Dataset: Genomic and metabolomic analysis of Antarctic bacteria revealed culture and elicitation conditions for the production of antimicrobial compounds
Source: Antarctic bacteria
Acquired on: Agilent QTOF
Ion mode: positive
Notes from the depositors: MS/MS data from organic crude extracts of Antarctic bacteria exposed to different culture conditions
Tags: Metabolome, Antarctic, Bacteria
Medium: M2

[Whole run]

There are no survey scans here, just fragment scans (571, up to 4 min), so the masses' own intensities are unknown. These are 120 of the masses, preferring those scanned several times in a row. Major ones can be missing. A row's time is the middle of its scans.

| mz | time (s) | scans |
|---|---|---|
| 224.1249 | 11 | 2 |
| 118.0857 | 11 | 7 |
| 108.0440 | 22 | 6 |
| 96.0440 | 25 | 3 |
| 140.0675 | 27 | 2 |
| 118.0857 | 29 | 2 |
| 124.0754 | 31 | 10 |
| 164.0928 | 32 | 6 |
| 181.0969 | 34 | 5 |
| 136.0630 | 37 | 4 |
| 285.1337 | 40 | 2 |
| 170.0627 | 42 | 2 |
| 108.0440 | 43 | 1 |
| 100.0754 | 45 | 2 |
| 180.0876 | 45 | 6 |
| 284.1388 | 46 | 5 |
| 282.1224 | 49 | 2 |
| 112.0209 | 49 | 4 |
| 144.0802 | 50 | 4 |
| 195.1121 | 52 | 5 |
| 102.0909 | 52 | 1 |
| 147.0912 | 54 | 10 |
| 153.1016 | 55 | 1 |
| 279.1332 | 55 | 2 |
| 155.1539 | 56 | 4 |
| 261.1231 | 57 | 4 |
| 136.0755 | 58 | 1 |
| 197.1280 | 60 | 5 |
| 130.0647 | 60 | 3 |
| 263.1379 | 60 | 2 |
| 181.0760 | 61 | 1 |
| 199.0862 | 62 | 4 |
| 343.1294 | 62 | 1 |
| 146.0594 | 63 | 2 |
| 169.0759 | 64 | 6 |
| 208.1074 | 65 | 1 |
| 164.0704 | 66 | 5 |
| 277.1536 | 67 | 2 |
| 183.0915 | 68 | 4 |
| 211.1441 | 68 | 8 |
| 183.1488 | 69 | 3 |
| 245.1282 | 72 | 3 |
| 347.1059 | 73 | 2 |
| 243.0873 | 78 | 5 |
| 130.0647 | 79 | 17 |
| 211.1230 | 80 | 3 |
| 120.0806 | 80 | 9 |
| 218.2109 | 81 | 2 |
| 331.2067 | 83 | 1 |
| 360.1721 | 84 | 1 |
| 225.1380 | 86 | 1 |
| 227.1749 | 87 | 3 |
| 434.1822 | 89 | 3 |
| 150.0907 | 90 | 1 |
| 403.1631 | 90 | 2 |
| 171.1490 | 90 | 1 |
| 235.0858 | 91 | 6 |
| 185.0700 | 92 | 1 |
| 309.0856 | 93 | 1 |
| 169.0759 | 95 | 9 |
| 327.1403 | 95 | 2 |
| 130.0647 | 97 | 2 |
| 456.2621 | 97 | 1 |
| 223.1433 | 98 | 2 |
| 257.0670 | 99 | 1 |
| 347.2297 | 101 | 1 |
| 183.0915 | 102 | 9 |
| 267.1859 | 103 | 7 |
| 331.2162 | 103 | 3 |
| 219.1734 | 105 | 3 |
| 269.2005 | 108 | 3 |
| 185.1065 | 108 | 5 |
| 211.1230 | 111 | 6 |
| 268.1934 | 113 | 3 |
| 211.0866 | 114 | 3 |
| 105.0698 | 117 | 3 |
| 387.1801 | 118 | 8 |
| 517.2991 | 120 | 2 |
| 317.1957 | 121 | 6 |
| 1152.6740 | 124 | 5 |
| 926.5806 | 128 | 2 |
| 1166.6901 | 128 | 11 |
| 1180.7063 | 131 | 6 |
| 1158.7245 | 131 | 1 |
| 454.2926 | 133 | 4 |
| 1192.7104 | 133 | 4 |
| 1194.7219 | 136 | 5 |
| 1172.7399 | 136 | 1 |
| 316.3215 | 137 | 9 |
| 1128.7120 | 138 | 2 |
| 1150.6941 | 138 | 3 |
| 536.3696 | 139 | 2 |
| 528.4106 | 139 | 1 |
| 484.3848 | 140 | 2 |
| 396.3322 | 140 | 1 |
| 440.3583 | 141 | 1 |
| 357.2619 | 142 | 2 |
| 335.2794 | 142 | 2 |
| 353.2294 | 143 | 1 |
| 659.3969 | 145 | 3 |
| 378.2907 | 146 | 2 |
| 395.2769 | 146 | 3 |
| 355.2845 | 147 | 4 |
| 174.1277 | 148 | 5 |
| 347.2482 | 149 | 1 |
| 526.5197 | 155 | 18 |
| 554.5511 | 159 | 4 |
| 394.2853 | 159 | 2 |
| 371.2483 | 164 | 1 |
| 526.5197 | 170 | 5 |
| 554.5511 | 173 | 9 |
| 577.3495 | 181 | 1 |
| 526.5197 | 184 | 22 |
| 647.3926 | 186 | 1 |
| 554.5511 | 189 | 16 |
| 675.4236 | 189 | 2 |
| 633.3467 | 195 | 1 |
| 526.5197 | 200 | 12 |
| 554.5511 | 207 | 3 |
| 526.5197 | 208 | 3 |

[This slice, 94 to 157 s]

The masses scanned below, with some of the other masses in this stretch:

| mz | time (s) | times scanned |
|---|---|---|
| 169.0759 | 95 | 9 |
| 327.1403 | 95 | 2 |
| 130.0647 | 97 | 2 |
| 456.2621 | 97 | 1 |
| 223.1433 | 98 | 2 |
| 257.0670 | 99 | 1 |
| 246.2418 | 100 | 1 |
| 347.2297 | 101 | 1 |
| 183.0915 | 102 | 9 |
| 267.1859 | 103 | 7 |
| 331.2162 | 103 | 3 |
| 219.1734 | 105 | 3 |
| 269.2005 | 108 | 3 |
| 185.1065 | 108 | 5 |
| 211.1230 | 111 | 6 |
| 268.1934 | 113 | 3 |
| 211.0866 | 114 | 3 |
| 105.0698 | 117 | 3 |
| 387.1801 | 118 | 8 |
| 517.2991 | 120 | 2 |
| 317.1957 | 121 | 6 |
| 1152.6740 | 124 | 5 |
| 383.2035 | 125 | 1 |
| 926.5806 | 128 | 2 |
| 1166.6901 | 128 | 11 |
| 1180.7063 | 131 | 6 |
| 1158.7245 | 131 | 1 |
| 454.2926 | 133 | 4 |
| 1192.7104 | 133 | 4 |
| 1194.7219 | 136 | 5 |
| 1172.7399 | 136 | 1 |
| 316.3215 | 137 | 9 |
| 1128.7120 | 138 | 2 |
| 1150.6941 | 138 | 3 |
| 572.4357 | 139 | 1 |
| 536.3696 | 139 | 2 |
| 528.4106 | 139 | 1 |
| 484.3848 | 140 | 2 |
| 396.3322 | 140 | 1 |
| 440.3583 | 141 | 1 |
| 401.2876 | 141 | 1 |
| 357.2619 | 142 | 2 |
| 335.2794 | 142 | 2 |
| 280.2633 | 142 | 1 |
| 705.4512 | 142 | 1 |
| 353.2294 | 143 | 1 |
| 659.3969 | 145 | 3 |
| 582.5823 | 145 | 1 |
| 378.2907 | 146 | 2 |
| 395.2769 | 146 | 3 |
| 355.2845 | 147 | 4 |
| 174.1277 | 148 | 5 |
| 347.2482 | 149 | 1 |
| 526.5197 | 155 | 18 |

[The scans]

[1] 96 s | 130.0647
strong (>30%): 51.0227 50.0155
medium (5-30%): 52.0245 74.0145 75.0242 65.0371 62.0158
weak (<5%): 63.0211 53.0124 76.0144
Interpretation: Putatively Quinoline (C9H7N, [M+H]+): c1ccc2ncccc2c1. Class: Organoheterocyclic compounds > Quinolines and derivatives.
Annotated peaks: 63.0211 C5H3+ (C4H5N lost); 51.0227 C4H3+ (C5H5N lost)

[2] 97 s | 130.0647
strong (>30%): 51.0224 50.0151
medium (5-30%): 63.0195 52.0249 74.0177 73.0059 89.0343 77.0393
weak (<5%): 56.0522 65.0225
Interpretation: The ion is C9H8N+. Another ion of the same compound would help confirm this.
Annotated peaks: 77.0393 C6H5+ (C3H3N lost); 51.0224 C4H3+ (C5H5N lost)

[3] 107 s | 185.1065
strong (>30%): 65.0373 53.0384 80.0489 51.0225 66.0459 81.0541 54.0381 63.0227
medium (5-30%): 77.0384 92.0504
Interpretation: C12H13N2+; most likely C12H12N2 as [M+H]+. No structure assigned.
Annotated peaks: 92.0504 C6H6N+ (C6H7N lost); 80.0489 C5H6N+; 77.0384 C6H5+; 65.0373 C5H5+; 63.0227 C5H3+; 53.0384 C4H5+; 51.0225 C4H3+

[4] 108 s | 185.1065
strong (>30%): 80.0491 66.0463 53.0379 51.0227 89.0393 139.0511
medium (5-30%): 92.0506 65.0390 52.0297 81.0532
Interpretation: C12H13N2+; most likely C12H12N2 as [M+H]+. No structure assigned.
Annotated peaks: 92.0506 C6H6N+ (C6H7N lost); 89.0393 C7H5+ (C5H8N2 lost); 80.0491 C5H6N+; 65.0390 C5H5+; 53.0379 C4H5+; 51.0227 C4H3+
Chance of each structure for C12H12N2 [M+H]+: N-Phenyl-1,4-benzenediamine, Nc1ccc(Nc2ccccc2)cc1 0.08; 2-N-phenylbenzene-1,2-diamine, Nc1ccccc1Nc1ccccc1 0.05; other 0.87

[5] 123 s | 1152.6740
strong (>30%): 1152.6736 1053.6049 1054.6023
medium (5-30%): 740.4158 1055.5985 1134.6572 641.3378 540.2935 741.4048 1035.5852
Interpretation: Precursor loses H2O to 1134.6572.

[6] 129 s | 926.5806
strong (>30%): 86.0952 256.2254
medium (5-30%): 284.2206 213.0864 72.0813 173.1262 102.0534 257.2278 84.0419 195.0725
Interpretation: Small ions: 102.0534 C4H8NO2+, 86.0952 C5H12N+, 72.0813 C4H10N+. Possible markers: 86.0952 (leucine or isoleucine immonium).

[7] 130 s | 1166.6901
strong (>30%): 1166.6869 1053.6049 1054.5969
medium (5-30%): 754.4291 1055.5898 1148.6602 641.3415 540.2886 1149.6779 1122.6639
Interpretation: Best ion formula, uncertain: C54H97N9NaO17+. A better scan would help confirm this.

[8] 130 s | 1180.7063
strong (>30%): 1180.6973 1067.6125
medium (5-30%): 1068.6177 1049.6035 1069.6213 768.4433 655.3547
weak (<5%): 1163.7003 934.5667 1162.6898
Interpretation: Precursor loses H2O to 1162.6898.

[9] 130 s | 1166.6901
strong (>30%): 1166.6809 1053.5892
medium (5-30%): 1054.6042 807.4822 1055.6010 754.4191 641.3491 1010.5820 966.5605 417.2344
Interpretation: Best ion formula, uncertain: C54H97N9NaO17+. A better scan would help confirm this.

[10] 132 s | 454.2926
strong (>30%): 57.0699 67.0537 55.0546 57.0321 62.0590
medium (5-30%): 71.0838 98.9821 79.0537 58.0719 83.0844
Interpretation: Likely the lipid LPE 16:0 (C21H44NO7P, [M+H]+). A better scan would help confirm this.
Annotated peaks: 83.0844 C6H11+; 79.0537 C6H7+; 71.0838 C5H11+; 67.0537 C5H7+; 62.0590 C2H8NO+; 57.0699 C4H9+; 57.0321 C3H5O+; 55.0546 C4H7+

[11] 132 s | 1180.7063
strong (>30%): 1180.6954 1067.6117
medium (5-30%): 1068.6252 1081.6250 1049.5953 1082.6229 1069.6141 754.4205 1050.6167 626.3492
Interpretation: Unassigned.

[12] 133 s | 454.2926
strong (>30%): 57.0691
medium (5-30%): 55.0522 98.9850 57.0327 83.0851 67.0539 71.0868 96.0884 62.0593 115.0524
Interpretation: Likely the lipid LPE 16:0 (C21H44NO7P, [M+H]+). A better scan would help confirm this.
Annotated peaks: 115.0524 C9H7+; 98.9850 H4O4P+; 83.0851 C6H11+; 71.0868 C5H11+; 67.0539 C5H7+; 62.0593 C2H8NO+; 57.0691 C4H9+; 57.0327 C3H5O+

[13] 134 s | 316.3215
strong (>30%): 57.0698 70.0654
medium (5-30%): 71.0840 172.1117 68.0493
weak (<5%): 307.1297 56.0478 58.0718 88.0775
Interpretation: [M+H]+ of C19H41NO2; a weak lead is 2-[2-hydroxyethyl(pentadecyl)amino]ethanol, CCCCCCCCCCCCCCCN(CCO)CCO or something close to it. Class: Organonitrogen compounds.
Annotated peaks: 71.0840 C5H11+; 70.0654 C4H8N+; 68.0493 C4H6N+; 57.0698 C4H9+; 56.0478 C3H6N+

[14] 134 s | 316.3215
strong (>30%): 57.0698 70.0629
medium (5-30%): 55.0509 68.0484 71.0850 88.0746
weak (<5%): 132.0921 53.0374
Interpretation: [M+H]+ of C19H41NO2; a weak lead is 2-[2-hydroxyethyl(pentadecyl)amino]ethanol, CCCCCCCCCCCCCCCN(CCO)CCO or something close to it. Class: Organonitrogen compounds.
Annotated peaks: 88.0746 C4H10NO+; 71.0850 C5H11+; 68.0484 C4H6N+; 57.0698 C4H9+

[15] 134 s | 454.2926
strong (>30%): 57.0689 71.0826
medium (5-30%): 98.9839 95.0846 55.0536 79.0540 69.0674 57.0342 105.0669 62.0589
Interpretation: A weak lead: LPE 16:0, C21H44NO7P, [M+H]+.
Annotated peaks: 98.9839 H4O4P+; 95.0846 C7H11+; 79.0540 C6H7+; 62.0589 C2H8NO+; 57.0689 C4H9+; 57.0342 C3H5O+; 55.0536 C4H7+

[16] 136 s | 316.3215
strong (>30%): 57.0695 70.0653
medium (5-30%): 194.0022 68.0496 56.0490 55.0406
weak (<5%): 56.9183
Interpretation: [M+H]+ of C19H41NO2; a weak lead is 2-[2-hydroxyethyl(pentadecyl)amino]ethanol, CCCCCCCCCCCCCCCN(CCO)CCO or something close to it. Class: Organonitrogen compounds.
Annotated peaks: 70.0653 C4H8N+; 68.0496 C4H6N+; 57.0695 C4H9+; 56.0490 C3H6N+

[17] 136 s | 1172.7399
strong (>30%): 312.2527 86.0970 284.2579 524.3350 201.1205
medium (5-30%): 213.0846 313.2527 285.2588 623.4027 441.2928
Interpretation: Small ions: 86.0970 C5H12N+. Possible markers: 86.0970 (leucine or isoleucine immonium).

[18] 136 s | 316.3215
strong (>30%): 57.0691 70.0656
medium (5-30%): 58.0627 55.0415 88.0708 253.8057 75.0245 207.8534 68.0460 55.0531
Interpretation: [M+H]+ of C19H41NO2; a weak lead is 2-[2-hydroxyethyl(pentadecyl)amino]ethanol, CCCCCCCCCCCCCCCN(CCO)CCO or something close to it. Class: Organonitrogen compounds.
Annotated peaks: 70.0656 C4H8N+; 57.0691 C4H9+; 55.0531 C4H7+

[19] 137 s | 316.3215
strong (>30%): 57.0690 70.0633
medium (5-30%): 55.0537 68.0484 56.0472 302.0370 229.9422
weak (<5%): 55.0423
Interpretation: [M+H]+ of C19H41NO2; a weak lead is 2-[2-hydroxyethyl(pentadecyl)amino]ethanol, CCCCCCCCCCCCCCCN(CCO)CCO or something close to it. Class: Organonitrogen compounds.
Annotated peaks: 70.0633 C4H8N+; 68.0484 C4H6N+; 57.0690 C4H9+; 55.0537 C4H7+

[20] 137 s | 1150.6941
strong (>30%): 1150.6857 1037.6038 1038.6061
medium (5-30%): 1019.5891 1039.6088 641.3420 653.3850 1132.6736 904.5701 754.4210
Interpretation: No annotation.

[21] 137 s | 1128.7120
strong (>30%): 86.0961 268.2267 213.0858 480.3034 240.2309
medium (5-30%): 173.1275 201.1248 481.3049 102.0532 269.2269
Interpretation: Small ions: 102.0532 C4H8NO2+, 86.0961 C5H12N+. Possible markers: 86.0961 (leucine or isoleucine immonium).

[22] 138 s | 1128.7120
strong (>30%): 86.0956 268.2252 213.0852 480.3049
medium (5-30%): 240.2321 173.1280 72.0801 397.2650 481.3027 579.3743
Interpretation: Small ions: 86.0956 C5H12N+, 72.0801 C4H10N+. Possible markers: 86.0956 (leucine or isoleucine immonium).

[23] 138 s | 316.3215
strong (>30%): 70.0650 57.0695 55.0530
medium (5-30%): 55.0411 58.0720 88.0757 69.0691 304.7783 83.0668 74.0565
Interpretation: [M+H]+ of C19H41NO2; a weak lead is 2-[2-hydroxyethyl(pentadecyl)amino]ethanol, CCCCCCCCCCCCCCCN(CCO)CCO or something close to it. Class: Organonitrogen compounds.
Annotated peaks: 88.0757 C4H10NO+; 70.0650 C4H8N+; 69.0691 C5H9+; 57.0695 C4H9+; 55.0530 C4H7+

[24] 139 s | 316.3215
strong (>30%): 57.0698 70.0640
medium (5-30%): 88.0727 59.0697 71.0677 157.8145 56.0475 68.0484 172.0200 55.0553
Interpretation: The ion is C19H42NO2+. Class: Fatty Acyls. A better scan would help confirm this.
Annotated peaks: 57.0698 C4H9+; 55.0553 C4H7+

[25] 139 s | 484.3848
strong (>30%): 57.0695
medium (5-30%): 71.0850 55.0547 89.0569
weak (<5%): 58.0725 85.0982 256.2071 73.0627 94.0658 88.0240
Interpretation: [M+NH4]+ of C24H50O8; a weak lead is CCCCCCCCCCOCCOCCOCCOCCOCCOCCOCCO or something close to it. Class: Organooxygen compounds.
Annotated peaks: 71.0850 C5H11+; 57.0695 C4H9+; 55.0547 C4H7+

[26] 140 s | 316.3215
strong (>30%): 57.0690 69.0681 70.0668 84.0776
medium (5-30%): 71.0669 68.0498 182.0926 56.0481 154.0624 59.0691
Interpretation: The ion is C19H42NO2+. Class: Fatty Acyls. A better scan would help confirm this.
Annotated peaks: 69.0681 C5H9+; 57.0690 C4H9+
Chance of each structure for C19H38O2 [M+NH4]+: Isopropyl palmitate, CCCCCCCCCCCCCCCC(=O)OC(C)C 0.23; octyl undecanoate, CCCCCCCCCCC(=O)OCCCCCCCC 0.05; heptyl dodecanoate, CCCCCCCCCCCC(=O)OCCCCCCC 0.05; Ethyl heptadecanoate, CCCCCCCCCCCCCCCCC(=O)OCC 0.04; other 0.63

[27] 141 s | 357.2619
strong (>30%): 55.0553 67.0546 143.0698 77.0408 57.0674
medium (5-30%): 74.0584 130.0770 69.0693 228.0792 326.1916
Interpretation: C20H37O5+; most likely C20H36O5 as [M+H]+. No structure assigned. A better scan would help confirm this.
Annotated peaks: 143.0698 C7H11O3+; 69.0693 C5H9+; 67.0546 C5H7+; 55.0553 C4H7+

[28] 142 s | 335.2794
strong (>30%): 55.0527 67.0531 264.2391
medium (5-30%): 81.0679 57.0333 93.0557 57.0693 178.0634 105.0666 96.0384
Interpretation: Small ions: 57.0693 C4H9+, 57.0333 C3H5O+, 55.0527 C4H7+.

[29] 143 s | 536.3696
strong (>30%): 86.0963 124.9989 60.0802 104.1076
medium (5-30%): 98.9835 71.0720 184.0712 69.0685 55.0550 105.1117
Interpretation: [M+H]+ of LPC 19:1, C27H54NO7P.
Annotated peaks: 184.0712 C5H15NO4P+; 124.9989 C2H6O4P+; 104.1076 C5H14NO+; 98.9835 H4O4P+; 86.0963 C5H12N+; 69.0685 C5H9+; 60.0802 C3H10N+; 55.0550 C4H7+

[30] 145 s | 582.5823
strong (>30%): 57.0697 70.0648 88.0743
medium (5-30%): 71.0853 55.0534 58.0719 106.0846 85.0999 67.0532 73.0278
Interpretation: Tentative formulas, best first: C37H76NO3+ 0.75. If right, neutral C37H75NO3, [M+H]+. If C37H76NO3+: fragment formulas: 106.0846 C4H12NO2+, 88.0743 C4H10NO+, 85.0999 C6H13+, 73.0278 C3H5O2+, 71.0853 C5H11+, 70.0648 C4H8N+, 67.0532 C5H7+, 57.0697 C4H9+, 55.0534 C4H7+.

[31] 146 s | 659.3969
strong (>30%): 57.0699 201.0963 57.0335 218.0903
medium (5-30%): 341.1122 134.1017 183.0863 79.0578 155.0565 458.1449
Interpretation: Small ions: 57.0699 C4H9+, 57.0335 C3H5O+.

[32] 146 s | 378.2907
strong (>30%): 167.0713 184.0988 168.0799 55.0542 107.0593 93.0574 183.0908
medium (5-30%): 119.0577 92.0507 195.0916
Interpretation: Small ions: 55.0542 C4H7+.

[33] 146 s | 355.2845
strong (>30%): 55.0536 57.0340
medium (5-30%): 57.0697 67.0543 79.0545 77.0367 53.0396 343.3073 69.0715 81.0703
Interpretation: The ion is C21H39O4+.
Annotated peaks: 81.0703 C6H9+; 79.0545 C6H7+; 77.0367 C6H5+; 67.0543 C5H7+; 57.0697 C4H9+; 57.0340 C3H5O+; 55.0536 C4H7+; 53.0396 C4H5+

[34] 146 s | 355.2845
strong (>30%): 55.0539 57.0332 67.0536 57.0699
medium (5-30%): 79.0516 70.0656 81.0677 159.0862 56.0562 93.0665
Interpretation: Small ions: 70.0656 C4H8N+, 57.0699 C4H9+, 57.0332 C3H5O+, 55.0539 C4H7+.

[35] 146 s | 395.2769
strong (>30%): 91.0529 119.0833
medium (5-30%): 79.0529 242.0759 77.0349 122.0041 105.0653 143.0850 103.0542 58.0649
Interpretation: Best ion formula, uncertain: C23H39O5+. A better scan would help confirm this. Some main peaks are unassigned, so the spectrum may be mixed.

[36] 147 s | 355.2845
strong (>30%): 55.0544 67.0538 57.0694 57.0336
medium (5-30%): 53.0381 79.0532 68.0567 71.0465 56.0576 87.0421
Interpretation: The ion is C21H39O4+.
Annotated peaks: 87.0421 C4H7O2+; 79.0532 C6H7+; 67.0538 C5H7+; 57.0694 C4H9+; 57.0336 C3H5O+; 55.0544 C4H7+; 53.0381 C4H5+

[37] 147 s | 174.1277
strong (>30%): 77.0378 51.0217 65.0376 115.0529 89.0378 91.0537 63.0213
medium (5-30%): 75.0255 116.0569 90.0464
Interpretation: The ion is C12H16N+.
Annotated peaks: 115.0529 C9H7+ (C3H9N lost); 91.0537 C7H7+ (C5H9N lost); 89.0378 C7H5+ (C5H11N lost); 77.0378 C6H5+ (C6H11N lost); 65.0376 C5H5+; 63.0213 C5H3+; 51.0217 C4H3+

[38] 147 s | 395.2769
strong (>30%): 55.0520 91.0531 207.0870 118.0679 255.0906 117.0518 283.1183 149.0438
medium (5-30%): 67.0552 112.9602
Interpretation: Best ion formula, uncertain: C23H39O5+. A better scan would help confirm this. Some main peaks are unassigned, so the spectrum may be mixed.

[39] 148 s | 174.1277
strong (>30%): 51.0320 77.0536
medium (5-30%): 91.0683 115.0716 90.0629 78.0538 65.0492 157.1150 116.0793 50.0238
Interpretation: The ion is C12H16N+. A better scan would help confirm this. Some main peaks are unassigned, so the spectrum may be mixed.

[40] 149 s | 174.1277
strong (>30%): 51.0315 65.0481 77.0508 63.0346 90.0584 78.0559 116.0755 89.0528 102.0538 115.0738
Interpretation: The ion is C12H16N+. A better scan would help confirm this. Some main peaks are unassigned, so the spectrum may be mixed.

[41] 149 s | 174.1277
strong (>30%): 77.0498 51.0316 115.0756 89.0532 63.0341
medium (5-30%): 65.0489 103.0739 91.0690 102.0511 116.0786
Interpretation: The ion is C12H16N+. A better scan would help confirm this. Some main peaks are unassigned, so the spectrum may be mixed.

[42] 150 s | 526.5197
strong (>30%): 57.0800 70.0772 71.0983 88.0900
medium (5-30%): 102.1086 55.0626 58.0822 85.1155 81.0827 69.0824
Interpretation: The ion is C33H68NO3+. A better scan would help confirm this. Some main peaks are unassigned, so the spectrum may be mixed.

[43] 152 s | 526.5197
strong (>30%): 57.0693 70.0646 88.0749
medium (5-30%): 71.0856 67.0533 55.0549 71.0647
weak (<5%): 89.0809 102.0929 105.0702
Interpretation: The ion is C33H68NO3+.
Annotated peaks: 105.0702 C8H9+; 71.0856 C5H11+; 67.0533 C5H7+; 57.0693 C4H9+; 55.0549 C4H7+

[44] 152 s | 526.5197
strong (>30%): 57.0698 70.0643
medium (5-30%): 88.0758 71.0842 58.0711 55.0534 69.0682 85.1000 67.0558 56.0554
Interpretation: The ion is C33H68NO3+.
Annotated peaks: 85.1000 C6H13+; 71.0842 C5H11+; 69.0682 C5H9+; 57.0698 C4H9+; 55.0534 C4H7+

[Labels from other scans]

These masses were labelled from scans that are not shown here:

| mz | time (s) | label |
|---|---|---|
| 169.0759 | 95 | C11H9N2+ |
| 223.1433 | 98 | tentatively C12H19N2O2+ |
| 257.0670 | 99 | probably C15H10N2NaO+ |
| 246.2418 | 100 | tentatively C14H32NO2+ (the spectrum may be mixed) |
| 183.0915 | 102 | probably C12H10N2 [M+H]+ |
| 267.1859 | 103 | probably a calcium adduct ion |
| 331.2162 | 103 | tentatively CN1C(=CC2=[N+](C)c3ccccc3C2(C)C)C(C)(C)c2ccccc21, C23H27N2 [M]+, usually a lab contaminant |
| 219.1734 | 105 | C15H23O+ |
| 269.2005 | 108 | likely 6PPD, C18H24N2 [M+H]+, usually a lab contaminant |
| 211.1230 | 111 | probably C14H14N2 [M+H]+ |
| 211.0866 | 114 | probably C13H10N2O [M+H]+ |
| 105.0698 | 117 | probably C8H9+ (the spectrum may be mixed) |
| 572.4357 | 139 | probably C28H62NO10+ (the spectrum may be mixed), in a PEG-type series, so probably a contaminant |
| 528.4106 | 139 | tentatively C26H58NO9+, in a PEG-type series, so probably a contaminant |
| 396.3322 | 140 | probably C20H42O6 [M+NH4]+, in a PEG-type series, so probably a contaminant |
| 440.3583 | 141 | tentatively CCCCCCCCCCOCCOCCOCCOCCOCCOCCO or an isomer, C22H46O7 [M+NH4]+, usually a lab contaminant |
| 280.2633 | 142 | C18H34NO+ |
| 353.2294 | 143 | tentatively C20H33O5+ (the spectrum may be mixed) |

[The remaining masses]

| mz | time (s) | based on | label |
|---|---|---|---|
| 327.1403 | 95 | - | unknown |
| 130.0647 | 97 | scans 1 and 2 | putatively Quinoline, C9H7N [M+H]+ |
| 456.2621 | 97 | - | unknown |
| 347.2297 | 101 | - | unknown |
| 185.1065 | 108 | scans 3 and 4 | probably C12H12N2 [M+H]+ |
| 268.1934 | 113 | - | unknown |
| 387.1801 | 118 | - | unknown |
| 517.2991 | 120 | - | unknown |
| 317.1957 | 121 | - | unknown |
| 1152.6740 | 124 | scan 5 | unknown |
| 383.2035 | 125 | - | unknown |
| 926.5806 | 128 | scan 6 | unknown |
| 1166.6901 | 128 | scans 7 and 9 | tentatively C54H97N9NaO17+ |
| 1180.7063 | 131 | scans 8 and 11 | unknown |
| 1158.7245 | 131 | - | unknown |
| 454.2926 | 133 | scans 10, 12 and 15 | likely LPE 16:0, C21H44NO7P [M+H]+ |
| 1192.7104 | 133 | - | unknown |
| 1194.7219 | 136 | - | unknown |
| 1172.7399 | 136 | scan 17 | unknown |
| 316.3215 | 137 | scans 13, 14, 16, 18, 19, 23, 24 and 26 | tentatively 2-[2-hydroxyethyl(pentadecyl)amino]ethanol or an isomer, C19H41NO2 [M+H]+, usually a lab contaminant |
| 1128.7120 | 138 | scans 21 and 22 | unknown |
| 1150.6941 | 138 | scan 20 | unknown |
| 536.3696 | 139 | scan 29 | LPC 19:1, C27H54NO7P [M+H]+ |
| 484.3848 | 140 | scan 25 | tentatively CCCCCCCCCCOCCOCCOCCOCCOCCOCCOCCO or an isomer, C24H50O8 [M+NH4]+, usually a lab contaminant |
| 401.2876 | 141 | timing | probably [M+Na]+ of the molecule that gives 396.3322 (C20H42O6), in a PEG-type series, so probably a contaminant |
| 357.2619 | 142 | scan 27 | probably C20H36O5 [M+H]+ |
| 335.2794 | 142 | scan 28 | unknown |
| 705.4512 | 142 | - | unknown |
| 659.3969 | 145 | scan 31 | unknown |
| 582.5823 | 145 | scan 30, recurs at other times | unknown (perhaps background, or a peak's tail) |
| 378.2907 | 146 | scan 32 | unknown |
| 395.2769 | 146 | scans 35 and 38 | tentatively C23H39O5+ (the spectrum may be mixed) |
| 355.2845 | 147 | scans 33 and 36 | C21H39O4+ |
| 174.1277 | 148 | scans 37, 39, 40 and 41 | C12H16N+ |
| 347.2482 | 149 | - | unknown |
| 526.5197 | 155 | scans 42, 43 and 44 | probably C33H68NO3+ (the spectrum may be mixed) |

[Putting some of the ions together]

- At 140 s, 2 masses probably come from one molecule, C20H42O6, in a PEG-type series, so probably a contaminant: 396.3322 [M+NH4]+ and 401.2876 [M+Na]+.